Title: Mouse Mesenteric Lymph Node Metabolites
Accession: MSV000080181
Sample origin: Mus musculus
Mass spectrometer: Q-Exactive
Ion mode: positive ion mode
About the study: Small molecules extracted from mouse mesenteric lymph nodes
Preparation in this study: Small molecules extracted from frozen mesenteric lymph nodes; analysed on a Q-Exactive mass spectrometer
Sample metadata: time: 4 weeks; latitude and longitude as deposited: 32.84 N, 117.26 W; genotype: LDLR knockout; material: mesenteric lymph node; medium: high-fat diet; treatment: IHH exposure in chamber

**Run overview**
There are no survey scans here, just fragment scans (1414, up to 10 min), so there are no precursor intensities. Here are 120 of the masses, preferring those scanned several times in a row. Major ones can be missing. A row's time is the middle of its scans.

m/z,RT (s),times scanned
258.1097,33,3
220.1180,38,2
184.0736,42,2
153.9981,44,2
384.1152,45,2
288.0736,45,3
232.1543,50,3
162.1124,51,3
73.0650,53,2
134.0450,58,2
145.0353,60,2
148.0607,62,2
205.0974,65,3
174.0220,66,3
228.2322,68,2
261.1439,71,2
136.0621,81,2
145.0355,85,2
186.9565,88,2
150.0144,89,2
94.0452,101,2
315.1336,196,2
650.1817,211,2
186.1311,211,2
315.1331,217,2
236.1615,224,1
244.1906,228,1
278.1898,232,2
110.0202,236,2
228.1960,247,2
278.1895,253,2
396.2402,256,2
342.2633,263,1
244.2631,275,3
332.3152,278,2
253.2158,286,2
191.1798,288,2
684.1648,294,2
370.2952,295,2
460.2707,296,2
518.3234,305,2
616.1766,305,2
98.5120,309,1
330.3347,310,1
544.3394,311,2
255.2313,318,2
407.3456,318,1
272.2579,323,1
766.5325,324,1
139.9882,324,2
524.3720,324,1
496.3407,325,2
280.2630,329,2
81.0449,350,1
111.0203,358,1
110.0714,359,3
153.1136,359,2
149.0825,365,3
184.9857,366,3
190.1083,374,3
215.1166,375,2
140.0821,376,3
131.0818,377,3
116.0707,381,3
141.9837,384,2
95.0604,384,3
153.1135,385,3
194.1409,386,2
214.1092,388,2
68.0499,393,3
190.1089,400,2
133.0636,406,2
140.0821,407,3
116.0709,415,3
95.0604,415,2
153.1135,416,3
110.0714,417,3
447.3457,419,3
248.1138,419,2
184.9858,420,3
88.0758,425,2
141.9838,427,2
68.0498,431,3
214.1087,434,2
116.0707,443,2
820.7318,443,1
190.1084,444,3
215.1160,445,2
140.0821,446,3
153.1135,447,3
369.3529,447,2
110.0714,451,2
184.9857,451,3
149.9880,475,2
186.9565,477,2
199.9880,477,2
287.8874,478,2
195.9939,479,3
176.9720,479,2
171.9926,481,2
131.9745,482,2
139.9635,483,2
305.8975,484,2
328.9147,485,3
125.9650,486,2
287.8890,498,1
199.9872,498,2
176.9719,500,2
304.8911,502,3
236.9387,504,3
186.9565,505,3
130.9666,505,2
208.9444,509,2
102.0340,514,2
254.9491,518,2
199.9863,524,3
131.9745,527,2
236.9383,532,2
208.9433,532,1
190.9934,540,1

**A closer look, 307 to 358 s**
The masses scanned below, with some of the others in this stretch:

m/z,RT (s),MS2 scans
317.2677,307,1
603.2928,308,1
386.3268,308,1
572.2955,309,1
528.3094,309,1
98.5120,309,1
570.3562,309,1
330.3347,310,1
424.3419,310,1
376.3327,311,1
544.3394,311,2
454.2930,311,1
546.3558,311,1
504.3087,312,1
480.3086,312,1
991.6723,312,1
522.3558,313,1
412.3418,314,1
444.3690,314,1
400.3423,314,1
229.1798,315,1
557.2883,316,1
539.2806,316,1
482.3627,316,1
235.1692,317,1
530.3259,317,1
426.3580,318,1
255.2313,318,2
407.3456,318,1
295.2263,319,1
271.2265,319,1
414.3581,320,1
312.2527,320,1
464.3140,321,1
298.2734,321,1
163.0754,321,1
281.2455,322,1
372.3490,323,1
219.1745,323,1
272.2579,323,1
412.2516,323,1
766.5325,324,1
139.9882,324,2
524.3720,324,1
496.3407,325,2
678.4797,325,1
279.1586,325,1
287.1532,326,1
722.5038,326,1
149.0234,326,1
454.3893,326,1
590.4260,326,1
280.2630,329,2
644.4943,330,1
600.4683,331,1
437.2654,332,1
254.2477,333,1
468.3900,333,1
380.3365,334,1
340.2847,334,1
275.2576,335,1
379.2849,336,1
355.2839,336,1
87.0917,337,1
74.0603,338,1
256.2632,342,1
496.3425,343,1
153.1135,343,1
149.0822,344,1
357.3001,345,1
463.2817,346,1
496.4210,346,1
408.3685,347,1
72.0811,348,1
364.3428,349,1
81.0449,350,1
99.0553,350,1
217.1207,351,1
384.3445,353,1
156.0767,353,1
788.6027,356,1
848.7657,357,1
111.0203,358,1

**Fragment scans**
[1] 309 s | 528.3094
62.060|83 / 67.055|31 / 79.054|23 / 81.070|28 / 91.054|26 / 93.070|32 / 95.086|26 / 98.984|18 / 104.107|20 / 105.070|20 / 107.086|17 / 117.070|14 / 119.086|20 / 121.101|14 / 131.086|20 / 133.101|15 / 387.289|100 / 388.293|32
The ion is C27H47NO7P+.
Peak assignments:
62.060 C2H8NO+
67.055 C5H7+
79.054 C6H7+
81.070 C6H9+
91.054 C7H7+
93.070 C7H9+
95.086 C7H11+
98.984 H4O4P+
104.107 C5H14NO+
105.070 C8H9+
107.086 C8H11+
117.070 C9H9+
119.086 C9H11+
121.101 C9H13+
131.086 C10H11+
133.101 C10H13+
387.289 C25H39O3+ loss of C2H8NO4P

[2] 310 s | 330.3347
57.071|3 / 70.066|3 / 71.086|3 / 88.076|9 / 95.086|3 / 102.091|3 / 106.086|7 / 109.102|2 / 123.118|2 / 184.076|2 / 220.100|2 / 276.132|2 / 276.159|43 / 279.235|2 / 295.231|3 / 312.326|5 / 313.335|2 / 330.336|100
Ion formula probably C20H44NO2+.

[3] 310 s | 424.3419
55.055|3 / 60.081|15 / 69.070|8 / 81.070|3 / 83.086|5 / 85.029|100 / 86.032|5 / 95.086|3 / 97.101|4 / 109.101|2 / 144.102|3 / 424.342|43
The ion is C25H46NO4+.
Peak assignments:
60.081 C3H10N+
69.070 C5H9+
83.086 C6H11+
85.029 C4H5O2+
424.342 C25H46NO4+ (precursor)

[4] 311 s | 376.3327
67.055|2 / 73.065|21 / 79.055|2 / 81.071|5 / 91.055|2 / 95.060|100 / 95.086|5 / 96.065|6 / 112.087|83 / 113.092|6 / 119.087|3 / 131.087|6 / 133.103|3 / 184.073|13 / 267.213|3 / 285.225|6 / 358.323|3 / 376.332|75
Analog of C16 0 N-Acyl Histamine (CCCCCCCCCCCCCCCC(=O)NCCc1c[nH]cn1); mass difference +26.0157, +C2H2. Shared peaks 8, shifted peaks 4. So [M+H]+ of C23H41N3O. Likely change: C2H2 more (two carbons and a double bond). The scaffold is a hypothesis.
Peak assignments:
79.055 C6H7+
81.071 C6H9+
91.055 C7H7+
95.060 C5H7N2+
95.086 C7H11+
112.087 C5H10N3+
119.087 C9H11+
358.323 C23H40N3+ loss of H2O
376.332 C23H42N3O+ (precursor)

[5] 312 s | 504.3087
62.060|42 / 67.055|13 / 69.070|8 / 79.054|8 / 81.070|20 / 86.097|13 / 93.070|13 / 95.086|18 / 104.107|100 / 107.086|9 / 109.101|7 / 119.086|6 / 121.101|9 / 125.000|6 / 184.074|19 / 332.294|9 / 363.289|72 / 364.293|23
The ion is C25H47NO7P+. Possibly formed in the source.
Peak assignments:
62.060 C2H8NO+
67.055 C5H7+
69.070 C5H9+
79.054 C6H7+
81.070 C6H9+
86.097 C5H12N+
93.070 C7H9+
95.086 C7H11+
104.107 C5H14NO+
107.086 C8H11+
109.101 C8H13+
119.086 C9H11+
121.101 C9H13+
125.000 C2H6O4P+
184.074 C5H15NO4P+
332.294 C22H38NO+ loss of C3H9O6P
363.289 C23H39O3+ loss of C2H8NO4P

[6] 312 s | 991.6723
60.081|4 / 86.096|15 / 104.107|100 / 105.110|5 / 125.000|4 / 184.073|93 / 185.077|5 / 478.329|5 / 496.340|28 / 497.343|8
The ion is C48H101N2O14P2+. Class: Glycerophospholipids.
Peak assignments:
60.081 C3H10N+
86.096 C5H12N+
104.107 C5H14NO+
184.073 C5H15NO4P+

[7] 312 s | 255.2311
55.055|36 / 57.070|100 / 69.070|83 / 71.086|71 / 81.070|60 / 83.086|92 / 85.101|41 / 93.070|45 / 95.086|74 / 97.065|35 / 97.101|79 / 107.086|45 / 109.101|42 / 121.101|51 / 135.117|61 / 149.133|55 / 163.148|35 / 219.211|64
The ion is C16H31O2+. Class: Fatty Acyls.
Peak assignments:
55.055 C4H7+
57.070 C4H9+ loss of C12H22O2
69.070 C5H9+ loss of C11H22O2
71.086 C5H11+ loss of C11H20O2
81.070 C6H9+ loss of C10H22O2
83.086 C6H11+ loss of C10H20O2
85.101 C6H13+ loss of C10H18O2
93.070 C7H9+
95.086 C7H11+ loss of C9H20O2
97.065 C6H9O+ loss of C10H22O
97.101 C7H13+ loss of C9H18O2
107.086 C8H11+
109.101 C8H13+ loss of C8H18O2
121.101 C9H13+
135.117 C10H15+
219.211 C16H27+ loss of 2 H2O

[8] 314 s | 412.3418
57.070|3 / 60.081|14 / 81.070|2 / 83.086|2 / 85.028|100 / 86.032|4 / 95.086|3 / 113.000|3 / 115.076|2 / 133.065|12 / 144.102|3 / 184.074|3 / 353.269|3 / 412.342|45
acylcarnitine; CAR 17:1; C24H45NO4; [M+H]+. The chain is known only by its carbons and double bonds.
Peak assignments:
60.081 C3H10N+
85.028 C4H5O2+
133.065 C9H9O+
412.342 C24H46NO4+ (precursor)

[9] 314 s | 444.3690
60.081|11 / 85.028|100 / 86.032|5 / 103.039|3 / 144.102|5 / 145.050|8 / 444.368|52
[M+H]+ of CAR 18:0;O, C25H49NO5 (rule-based lipid annotation).
Peak assignments:
60.081 C3H10N+
85.028 C4H5O2+
144.102 C7H14NO2+
145.050 C6H9O4+
444.368 C25H50NO5+ (precursor)

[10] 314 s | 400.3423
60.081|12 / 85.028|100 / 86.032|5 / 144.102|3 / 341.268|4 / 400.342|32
The ion is C23H46NO4+. Class: Fatty Acyls.
Peak assignments:
60.081 C3H10N+
85.028 C4H5O2+
341.268 C20H37O4+ loss of C3H9N
400.342 C23H46NO4+ (precursor)

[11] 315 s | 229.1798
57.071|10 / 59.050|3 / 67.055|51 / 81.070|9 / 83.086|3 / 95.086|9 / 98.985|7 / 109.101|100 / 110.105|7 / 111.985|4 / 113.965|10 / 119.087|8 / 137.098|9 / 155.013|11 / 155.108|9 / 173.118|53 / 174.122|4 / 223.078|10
Ion C13H25O3+, likely [M+H]+ of C13H24O3; structure open.
Peak assignments:
57.071 C4H9+ loss of C9H16O3
67.055 C5H7+ loss of C8H18O3
81.070 C6H9+ loss of C7H16O3
95.086 C7H11+ loss of C6H14O3
109.101 C8H13+ loss of C5H12O3
119.087 C9H11+
173.118 C9H17O3+ loss of C4H8
Possible structures for C13H24O3 [M+H]+ (probability):
butyl 8-oxononanoate, CCCCOC(=O)CCCCCCC(C)=O, p=10%
5-(butoxymethyl)-3-butyloxolan-2-one, CCCCOCC1CC(CCCC)C(=O)O1, p=3%
not listed, p=87%

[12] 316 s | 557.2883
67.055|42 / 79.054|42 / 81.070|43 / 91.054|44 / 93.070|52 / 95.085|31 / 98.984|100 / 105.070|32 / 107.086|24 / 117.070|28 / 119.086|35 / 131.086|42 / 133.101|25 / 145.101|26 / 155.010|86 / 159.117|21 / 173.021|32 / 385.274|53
A weak lead: LPG 22:6, C28H45O9P, [M+H]+.
Peak assignments:
67.055 C5H7+
79.054 C6H7+
81.070 C6H9+
91.054 C7H7+
93.070 C7H9+
95.085 C7H11+
98.984 H4O4P+
105.070 C8H9+
107.086 C8H11+
117.070 C9H9+
119.086 C9H11+
131.086 C10H11+
133.101 C10H13+
145.101 C11H13+
155.010 C3H8O5P+
159.117 C12H15+
173.021 C3H10O6P+

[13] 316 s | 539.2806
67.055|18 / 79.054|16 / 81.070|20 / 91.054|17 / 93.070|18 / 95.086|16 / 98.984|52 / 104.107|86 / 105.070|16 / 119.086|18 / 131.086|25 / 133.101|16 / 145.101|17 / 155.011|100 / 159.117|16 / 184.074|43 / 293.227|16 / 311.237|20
Appears at about the same time as scan 12, and together they fit one molecule, C28H45O9P, as [M+H]+ there and [M+H-H2O]+ here. From this scan alone: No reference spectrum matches. Formula: undetermined. By mass alone: 159.117 C12H15+, 145.101 C11H13+, 133.101 C10H13+, 131.086 C10H11+, 119.086 C9H11+, 105.070 C8H9+, 104.107 C5H14NO+, 95.086 C7H11+, 93.070 C7H9+, 91.054 C7H7+, 81.070 C6H9+, 79.054 C6H7+, 67.055 C5H7+.

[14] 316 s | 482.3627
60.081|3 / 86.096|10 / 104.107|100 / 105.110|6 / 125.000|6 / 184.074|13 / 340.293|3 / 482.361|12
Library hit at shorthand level: LPC O-16:0 | C24H52NO6P | [M+H]+.
Peak assignments:
60.081 C3H10N+
86.096 C5H12N+
104.107 C5H14NO+
125.000 C2H6O4P+
184.074 C5H15NO4P+
482.361 C24H53NO6P+ (precursor)

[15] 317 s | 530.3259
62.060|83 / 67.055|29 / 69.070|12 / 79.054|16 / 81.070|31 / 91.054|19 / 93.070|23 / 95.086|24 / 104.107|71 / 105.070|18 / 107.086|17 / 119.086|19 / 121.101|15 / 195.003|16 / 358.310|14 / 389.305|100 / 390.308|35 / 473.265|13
The ion is C27H49NO7P+.
Peak assignments:
62.060 C2H8NO+
67.055 C5H7+
69.070 C5H9+
79.054 C6H7+
81.070 C6H9+
91.054 C7H7+
93.070 C7H9+
95.086 C7H11+
104.107 C5H14NO+
105.070 C8H9+
107.086 C8H11+
119.086 C9H11+
121.101 C9H13+
358.310 C24H40NO+ loss of C3H9O6P
389.305 C25H41O3+ loss of C2H8NO4P
473.265 C24H42O7P+ loss of C3H7N

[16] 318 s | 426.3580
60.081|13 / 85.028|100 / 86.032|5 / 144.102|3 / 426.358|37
The ion is C25H48NO4+. Class: Fatty Acyls.
Peak assignments:
60.081 C3H10N+
85.028 C4H5O2+
426.358 C25H48NO4+ (precursor)

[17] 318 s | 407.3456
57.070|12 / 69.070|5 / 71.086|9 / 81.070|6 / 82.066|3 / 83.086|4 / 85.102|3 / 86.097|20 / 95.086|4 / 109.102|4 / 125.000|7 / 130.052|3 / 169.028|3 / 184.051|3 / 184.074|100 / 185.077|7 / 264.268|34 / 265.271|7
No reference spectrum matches. Formula: undetermined. By mass alone: 86.097 C5H12N+, 81.070 C6H9+, 71.086 C5H11+, 57.070 C4H9+.

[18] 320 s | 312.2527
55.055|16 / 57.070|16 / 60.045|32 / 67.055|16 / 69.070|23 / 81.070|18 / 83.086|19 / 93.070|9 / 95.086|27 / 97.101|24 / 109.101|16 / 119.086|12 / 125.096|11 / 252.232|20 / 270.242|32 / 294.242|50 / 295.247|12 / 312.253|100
The ion is C18H34NO3+.
Peak assignments:
55.055 C4H7+
57.070 C4H9+
60.045 C2H6NO+
67.055 C5H7+
69.070 C5H9+
81.070 C6H9+
83.086 C6H11+
93.070 C7H9+
95.086 C7H11+
97.101 C7H13+
109.101 C8H13+
119.086 C9H11+
125.096 C8H13O+ loss of C10H21NO2
252.232 C16H30NO+ loss of C2H4O2
270.242 C16H32NO2+ loss of C2H2O
294.242 C18H32NO2+ loss of H2O
312.253 C18H34NO3+ (precursor)

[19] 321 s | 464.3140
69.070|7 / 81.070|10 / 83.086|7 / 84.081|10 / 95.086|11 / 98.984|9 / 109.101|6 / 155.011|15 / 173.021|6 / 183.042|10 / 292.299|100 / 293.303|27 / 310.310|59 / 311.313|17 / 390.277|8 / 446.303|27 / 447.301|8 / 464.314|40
Ion C23H47NO6P+, likely [M+H]+ of C23H46NO6P; structure open.
Peak assignments:
69.070 C5H9+
81.070 C6H9+
83.086 C6H11+
84.081 C5H10N+
95.086 C7H11+
98.984 H4O4P+
109.101 C8H13+
155.011 C3H8O5P+
173.021 C3H10O6P+
183.042 C5H12O5P+
292.299 C20H38N+ loss of C3H9O6P
310.310 C20H40NO+ loss of C3H7O5P
390.277 C20H41NO4P+ loss of C3H6O2
446.303 C23H45NO5P+ loss of H2O
464.314 C23H47NO6P+ (precursor)
Possible structures for C23H46NO6P [M+H]+ (probability):
CCCCCC=CCC=CCCCCCCCCNCCOP(=O)(O)OCC(O)CO (in silico), p=13%
not listed, p=87%

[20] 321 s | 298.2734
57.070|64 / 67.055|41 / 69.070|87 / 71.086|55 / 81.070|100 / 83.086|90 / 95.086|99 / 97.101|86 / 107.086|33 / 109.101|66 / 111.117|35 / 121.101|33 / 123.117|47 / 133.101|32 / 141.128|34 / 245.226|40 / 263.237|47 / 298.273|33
The ion is C18H36NO2+. Possibly formed in the source.
Peak assignments:
57.070 C4H9+
67.055 C5H7+
69.070 C5H9+
71.086 C5H11+
81.070 C6H9+
83.086 C6H11+
95.086 C7H11+
97.101 C7H13+
107.086 C8H11+
109.101 C8H13+ loss of C10H23NO2
111.117 C8H15+ loss of C10H21NO2
121.101 C9H13+
123.117 C9H15+ loss of C9H21NO2
133.101 C10H13+
141.128 C9H17O+ loss of C9H19NO
245.226 C18H29+ loss of 2 H2O + NH3
263.237 C18H31O+ loss of H2O + NH3
298.273 C18H36NO2+ (precursor)

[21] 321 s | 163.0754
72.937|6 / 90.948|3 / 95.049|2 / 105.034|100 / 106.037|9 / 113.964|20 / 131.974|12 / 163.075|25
The ion is C10H11O2+.
Peak assignments:
105.034 C7H5O+ loss of C3H6O
163.075 C10H11O2+ (precursor)

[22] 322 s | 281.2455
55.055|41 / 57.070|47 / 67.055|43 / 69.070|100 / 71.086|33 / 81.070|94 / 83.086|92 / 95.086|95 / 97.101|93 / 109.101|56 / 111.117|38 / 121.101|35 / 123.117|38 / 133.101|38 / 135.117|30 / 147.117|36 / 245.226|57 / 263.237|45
The ion is C18H33O2+.
Peak assignments:
55.055 C4H7+
57.070 C4H9+
67.055 C5H7+
69.070 C5H9+
71.086 C5H11+
81.070 C6H9+
83.086 C6H11+ loss of C12H22O2
95.086 C7H11+ loss of C11H22O2
97.101 C7H13+ loss of C11H20O2
109.101 C8H13+ loss of C10H20O2
111.117 C8H15+ loss of C10H18O2
121.101 C9H13+ loss of C9H20O2
123.117 C9H15+ loss of C9H18O2
133.101 C10H13+
135.117 C10H15+ loss of C8H18O2
147.117 C11H15+
245.226 C18H29+ loss of 2 H2O
263.237 C18H31O+ loss of H2O

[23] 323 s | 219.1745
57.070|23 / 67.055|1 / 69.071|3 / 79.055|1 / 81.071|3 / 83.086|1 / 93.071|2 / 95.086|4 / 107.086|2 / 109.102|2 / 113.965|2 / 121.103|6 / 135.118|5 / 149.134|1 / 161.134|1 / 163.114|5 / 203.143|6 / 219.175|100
Ion C15H23O+, likely [M+H]+ of C15H22O; structure open.
Peak assignments:
57.070 C4H9+ loss of C11H14O
67.055 C5H7+ loss of C10H16O
69.071 C5H9+ loss of C10H14O
79.055 C6H7+ loss of C9H16O
81.071 C6H9+ loss of C9H14O
83.086 C6H11+ loss of C9H12O
93.071 C7H9+ loss of C8H14O
95.086 C7H11+ loss of C8H12O
107.086 C8H11+ loss of C7H12O
109.102 C8H13+ loss of C7H10O
203.143 C14H19O+ loss of CH4
219.175 C15H23O+ (precursor)
Possible structures for C15H22O [M+H]+ (probability):
3,5-Di-tert-butylbenzaldehyde, CC(C)(C)c1cc(C=O)cc(C(C)(C)C)c1, p=16%
not listed, p=84%

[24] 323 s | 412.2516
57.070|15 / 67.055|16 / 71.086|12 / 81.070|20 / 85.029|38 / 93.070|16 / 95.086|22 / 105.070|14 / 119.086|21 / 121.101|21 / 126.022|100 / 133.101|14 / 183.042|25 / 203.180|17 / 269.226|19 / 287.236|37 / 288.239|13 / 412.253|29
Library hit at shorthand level: FA 20:4 amide of taurine | C22H37NO4S | [M+H]+.
Peak assignments:
57.070 C4H9+
67.055 C5H7+
81.070 C6H9+
85.029 C4H5O2+
93.070 C7H9+
95.086 C7H11+
105.070 C8H9+
119.086 C9H11+
121.101 C9H13+
126.022 C2H8NO3S+
133.101 C10H13+
203.180 C15H23+
269.226 C20H29+
287.236 C20H31O+ loss of C2H7NO3S
412.253 C22H38NO4S+ (precursor)

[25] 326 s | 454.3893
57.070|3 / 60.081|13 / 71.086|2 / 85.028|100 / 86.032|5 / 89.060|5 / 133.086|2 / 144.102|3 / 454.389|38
[M+H]+ of CAR 20:1, C27H51NO4 (rule-based lipid annotation).
Peak assignments:
60.081 C3H10N+
85.028 C4H5O2+
454.389 C27H52NO4+ (precursor)

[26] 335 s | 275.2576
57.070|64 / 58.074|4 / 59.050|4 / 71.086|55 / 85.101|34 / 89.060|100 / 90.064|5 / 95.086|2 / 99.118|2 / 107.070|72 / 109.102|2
Likely 2-(2-dodecoxyethoxy)ethanol, CCCCCCCCCCCCOCCOCCO or a close isomer (C16H34O3, [M+H]+).
Peak assignments:
57.070 C4H9+
59.050 C3H7O+
71.086 C5H11+
85.101 C6H13+ loss of C10H22O3
107.070 C4H11O3+ loss of C12H24

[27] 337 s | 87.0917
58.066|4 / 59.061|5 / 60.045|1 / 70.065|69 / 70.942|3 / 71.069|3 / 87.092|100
Tentatively Piperazine, C1CNCCN1 (C4H10N2, [M+H]+).
Peak assignments:
58.066 C3H8N+ loss of CH3N
59.061 C2H7N2+ loss of C2H4
70.065 C4H8N+ loss of NH3
87.092 C4H11N2+ (precursor)
Possible structures for C4H10N2 [M+H]+ (probability):
Piperazine, C1CNCCN1, p=70%
pyrrolidin-3-amine, NC1CCNC1, p=4%
not listed, p=26%

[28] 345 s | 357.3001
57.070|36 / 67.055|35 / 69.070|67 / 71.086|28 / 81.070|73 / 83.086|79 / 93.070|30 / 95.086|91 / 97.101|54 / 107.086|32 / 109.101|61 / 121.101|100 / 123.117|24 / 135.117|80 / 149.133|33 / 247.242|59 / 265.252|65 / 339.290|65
A weak lead: MG 18:1, C21H40O4, [M+H]+.
Peak assignments:
57.070 C4H9+
67.055 C5H7+
69.070 C5H9+
71.086 C5H11+
81.070 C6H9+
83.086 C6H11+
93.070 C7H9+
95.086 C7H11+
97.101 C7H13+
107.086 C8H11+
109.101 C8H13+
121.101 C9H13+
123.117 C9H15+
135.117 C10H15+
149.133 C11H17+
247.242 C18H31+
265.252 C18H33O+ loss of C3H8O3
339.290 C21H39O3+ loss of H2O

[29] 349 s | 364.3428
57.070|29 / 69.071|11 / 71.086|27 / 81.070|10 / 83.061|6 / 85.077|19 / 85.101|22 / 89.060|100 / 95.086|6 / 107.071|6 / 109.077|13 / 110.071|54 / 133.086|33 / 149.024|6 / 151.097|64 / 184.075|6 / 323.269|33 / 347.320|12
Ion C20H46NO4+, likely [M+NH4]+ of C20H42O4; structure open.
Peak assignments:
57.070 C4H9+
69.071 C5H9+
71.086 C5H11+
81.070 C6H9+
85.101 C6H13+
95.086 C7H11+
107.071 C4H11O3+
151.097 C6H15O4+
Possible structures for C20H42O4 [M+NH4]+ (probability):
2-[2-(2-tetradecoxyethoxy)ethoxy]ethanol, CCCCCCCCCCCCCCOCCOCCOCCO, p=44%
2-[2-(2-tetradecan-5-yloxyethoxy)ethoxy]ethanol, CCCCCCCCCC(CCCC)OCCOCCOCCO, p=3%
not listed, p=53%

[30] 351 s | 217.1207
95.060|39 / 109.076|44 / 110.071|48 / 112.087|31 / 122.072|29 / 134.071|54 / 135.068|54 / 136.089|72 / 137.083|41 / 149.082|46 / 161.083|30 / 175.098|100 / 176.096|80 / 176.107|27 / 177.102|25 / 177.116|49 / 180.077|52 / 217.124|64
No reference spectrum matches. Formula: undetermined. By mass alone: 109.076 C6H9N2+, 95.060 C5H7N2+.

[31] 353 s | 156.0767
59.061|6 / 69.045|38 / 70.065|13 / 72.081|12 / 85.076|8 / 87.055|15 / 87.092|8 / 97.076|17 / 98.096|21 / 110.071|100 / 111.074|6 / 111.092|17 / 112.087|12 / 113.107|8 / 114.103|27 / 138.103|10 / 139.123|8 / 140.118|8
Tentatively histidine, NC(Cc1c[nH]cn1)C(=O)O (C6H9N3O2, [M+H]+).
Peak assignments:
59.061 C2H7N2+ loss of C4H3NO2
69.045 C3H5N2+ loss of C3H5NO2
70.065 C4H8N+ loss of C2H2N2O2
72.081 C4H10N+ loss of C2N2O2
85.076 C4H9N2+ loss of C2HNO2
87.055 C3H7N2O+ loss of C3H3NO
97.076 C5H9N2+ loss of CHNO2
110.071 C5H8N3+ loss of CH2O2
112.087 C5H10N3+ loss of CO2
Possible structures for C6H9N3O2 [M+H]+ (probability):
histidine, NC(Cc1c[nH]cn1)C(=O)O, p=63%
not listed, p=37%

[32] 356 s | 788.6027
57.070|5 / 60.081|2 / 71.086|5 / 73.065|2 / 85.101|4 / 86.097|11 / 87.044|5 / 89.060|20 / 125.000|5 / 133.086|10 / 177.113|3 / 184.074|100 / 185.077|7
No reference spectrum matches. Formula: undetermined. By mass alone: 89.060 C4H9O2+, 86.097 C5H12N+, 71.086 C5H11+.

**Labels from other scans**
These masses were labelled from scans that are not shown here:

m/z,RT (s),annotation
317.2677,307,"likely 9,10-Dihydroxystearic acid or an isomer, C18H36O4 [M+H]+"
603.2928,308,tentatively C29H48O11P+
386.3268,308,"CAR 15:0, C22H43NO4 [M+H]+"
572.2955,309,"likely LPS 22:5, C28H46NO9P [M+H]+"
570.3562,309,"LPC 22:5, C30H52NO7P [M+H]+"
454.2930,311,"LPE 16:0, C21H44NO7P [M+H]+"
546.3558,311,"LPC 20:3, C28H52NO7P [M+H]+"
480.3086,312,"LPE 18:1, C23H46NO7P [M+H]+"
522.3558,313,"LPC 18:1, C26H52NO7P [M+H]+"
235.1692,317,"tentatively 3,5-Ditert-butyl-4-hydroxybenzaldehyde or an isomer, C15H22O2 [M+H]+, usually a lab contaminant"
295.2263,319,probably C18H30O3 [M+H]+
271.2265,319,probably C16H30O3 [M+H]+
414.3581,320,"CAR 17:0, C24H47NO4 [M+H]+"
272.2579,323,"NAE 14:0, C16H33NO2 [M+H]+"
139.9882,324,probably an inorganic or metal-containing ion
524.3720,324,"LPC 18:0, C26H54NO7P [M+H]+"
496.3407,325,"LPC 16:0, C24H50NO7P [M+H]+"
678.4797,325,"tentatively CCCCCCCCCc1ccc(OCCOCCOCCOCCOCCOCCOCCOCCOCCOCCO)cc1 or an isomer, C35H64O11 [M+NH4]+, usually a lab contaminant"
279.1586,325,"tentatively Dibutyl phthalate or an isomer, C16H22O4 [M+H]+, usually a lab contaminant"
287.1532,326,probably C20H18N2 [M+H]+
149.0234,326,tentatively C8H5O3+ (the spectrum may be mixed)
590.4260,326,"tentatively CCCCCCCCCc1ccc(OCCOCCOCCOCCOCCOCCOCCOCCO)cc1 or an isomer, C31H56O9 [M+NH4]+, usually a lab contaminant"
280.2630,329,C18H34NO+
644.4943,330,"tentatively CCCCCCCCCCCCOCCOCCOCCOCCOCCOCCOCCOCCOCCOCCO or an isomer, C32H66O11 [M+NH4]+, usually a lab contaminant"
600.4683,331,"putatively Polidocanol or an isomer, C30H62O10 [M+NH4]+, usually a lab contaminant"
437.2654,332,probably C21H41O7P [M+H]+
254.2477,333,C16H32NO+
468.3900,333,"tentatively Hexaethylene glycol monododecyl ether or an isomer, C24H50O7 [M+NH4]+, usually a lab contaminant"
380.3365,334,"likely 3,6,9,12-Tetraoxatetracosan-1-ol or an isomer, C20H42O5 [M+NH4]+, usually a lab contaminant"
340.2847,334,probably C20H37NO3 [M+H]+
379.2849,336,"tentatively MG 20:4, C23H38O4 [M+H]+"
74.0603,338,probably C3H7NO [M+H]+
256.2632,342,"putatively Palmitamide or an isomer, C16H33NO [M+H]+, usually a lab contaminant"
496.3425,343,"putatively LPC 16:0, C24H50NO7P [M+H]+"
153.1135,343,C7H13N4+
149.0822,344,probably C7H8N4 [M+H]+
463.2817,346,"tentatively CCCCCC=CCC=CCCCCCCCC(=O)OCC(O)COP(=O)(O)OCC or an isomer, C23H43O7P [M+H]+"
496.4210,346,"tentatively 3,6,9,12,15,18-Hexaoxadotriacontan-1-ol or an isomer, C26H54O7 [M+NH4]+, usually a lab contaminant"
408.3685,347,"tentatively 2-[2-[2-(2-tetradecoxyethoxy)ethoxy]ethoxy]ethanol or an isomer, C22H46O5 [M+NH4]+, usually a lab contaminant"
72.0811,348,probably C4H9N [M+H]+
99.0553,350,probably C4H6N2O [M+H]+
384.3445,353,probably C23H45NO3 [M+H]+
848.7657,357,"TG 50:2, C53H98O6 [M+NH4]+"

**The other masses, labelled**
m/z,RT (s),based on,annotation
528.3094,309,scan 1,C27H47NO7P+
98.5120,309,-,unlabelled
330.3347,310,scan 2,tentatively C20H44NO2+
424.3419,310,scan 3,C25H46NO4+
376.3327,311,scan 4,probably C23H41N3O [M+H]+
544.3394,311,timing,probably [M+Na]+ of the molecule that gives 522.3558 (LPC 18:1)
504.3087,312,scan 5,C25H47NO7P+
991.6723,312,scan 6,C48H101N2O14P2+
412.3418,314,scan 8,"CAR 17:1, C24H45NO4 [M+H]+"
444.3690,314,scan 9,"CAR 18:0;O, C25H49NO5 [M+H]+"
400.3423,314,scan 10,C23H46NO4+
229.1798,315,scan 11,probably C13H24O3 [M+H]+
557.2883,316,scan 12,"tentatively LPG 22:6, C28H45O9P [M+H]+"
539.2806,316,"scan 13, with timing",probably [M+H-H2O]+ of the molecule that gives 557.2883 (tentatively LPG 22:6)
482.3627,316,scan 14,"putatively LPC O-16:0, C24H52NO6P [M+H]+"
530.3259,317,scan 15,C27H49NO7P+
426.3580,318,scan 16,C25H48NO4+
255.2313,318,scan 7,C16H31O2+
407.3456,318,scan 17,unlabelled
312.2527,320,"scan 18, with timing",probably [M+NH4]+ of the molecule that gives 295.2263 (C18H30O3)
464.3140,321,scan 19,probably C23H46NO6P [M+H]+
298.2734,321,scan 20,C18H36NO2+
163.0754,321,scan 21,C10H11O2+
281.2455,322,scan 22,C18H33O2+
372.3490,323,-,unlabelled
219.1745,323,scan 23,probably C15H22O [M+H]+
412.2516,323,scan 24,"putatively FA 20:4 amide of taurine, C22H37NO4S [M+H]+"
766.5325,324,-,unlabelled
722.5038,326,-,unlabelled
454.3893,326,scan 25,"CAR 20:1, C27H51NO4 [M+H]+"
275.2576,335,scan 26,"likely 2-(2-dodecoxyethoxy)ethanol or an isomer, C16H34O3 [M+H]+, usually a lab contaminant"
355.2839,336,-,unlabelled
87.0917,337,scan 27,"tentatively Piperazine, C4H10N2 [M+H]+"
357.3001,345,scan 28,"tentatively MG 18:1, C21H40O4 [M+H]+"
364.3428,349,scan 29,"probably C20H42O4 [M+NH4]+, in a PEG-type series, so probably a contaminant"
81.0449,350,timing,probably [M+H-H2O]+ of the molecule that gives 99.0553 (C4H6N2O)
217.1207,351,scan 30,unlabelled
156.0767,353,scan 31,"tentatively histidine, C6H9N3O2 [M+H]+"
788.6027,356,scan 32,unlabelled
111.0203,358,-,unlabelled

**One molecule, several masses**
- At 313 s, 2 masses probably come from one molecule, LPC 18:1 (C26H52NO7P): 522.3558 [M+H]+ and 544.3394 [M+Na]+.
- At 316 s, 2 masses probably come from one molecule, tentatively LPG 22:6 (C28H45O9P): 557.2883 [M+H]+ and 539.2806 [M+H-H2O]+.
- At 319 s, 2 masses probably come from one molecule, C18H30O3: 295.2263 [M+H]+ and 312.2527 [M+NH4]+.
- At 350 s, 2 masses probably come from one molecule, C4H6N2O: 99.0553 [M+H]+ and 81.0449 [M+H-H2O]+.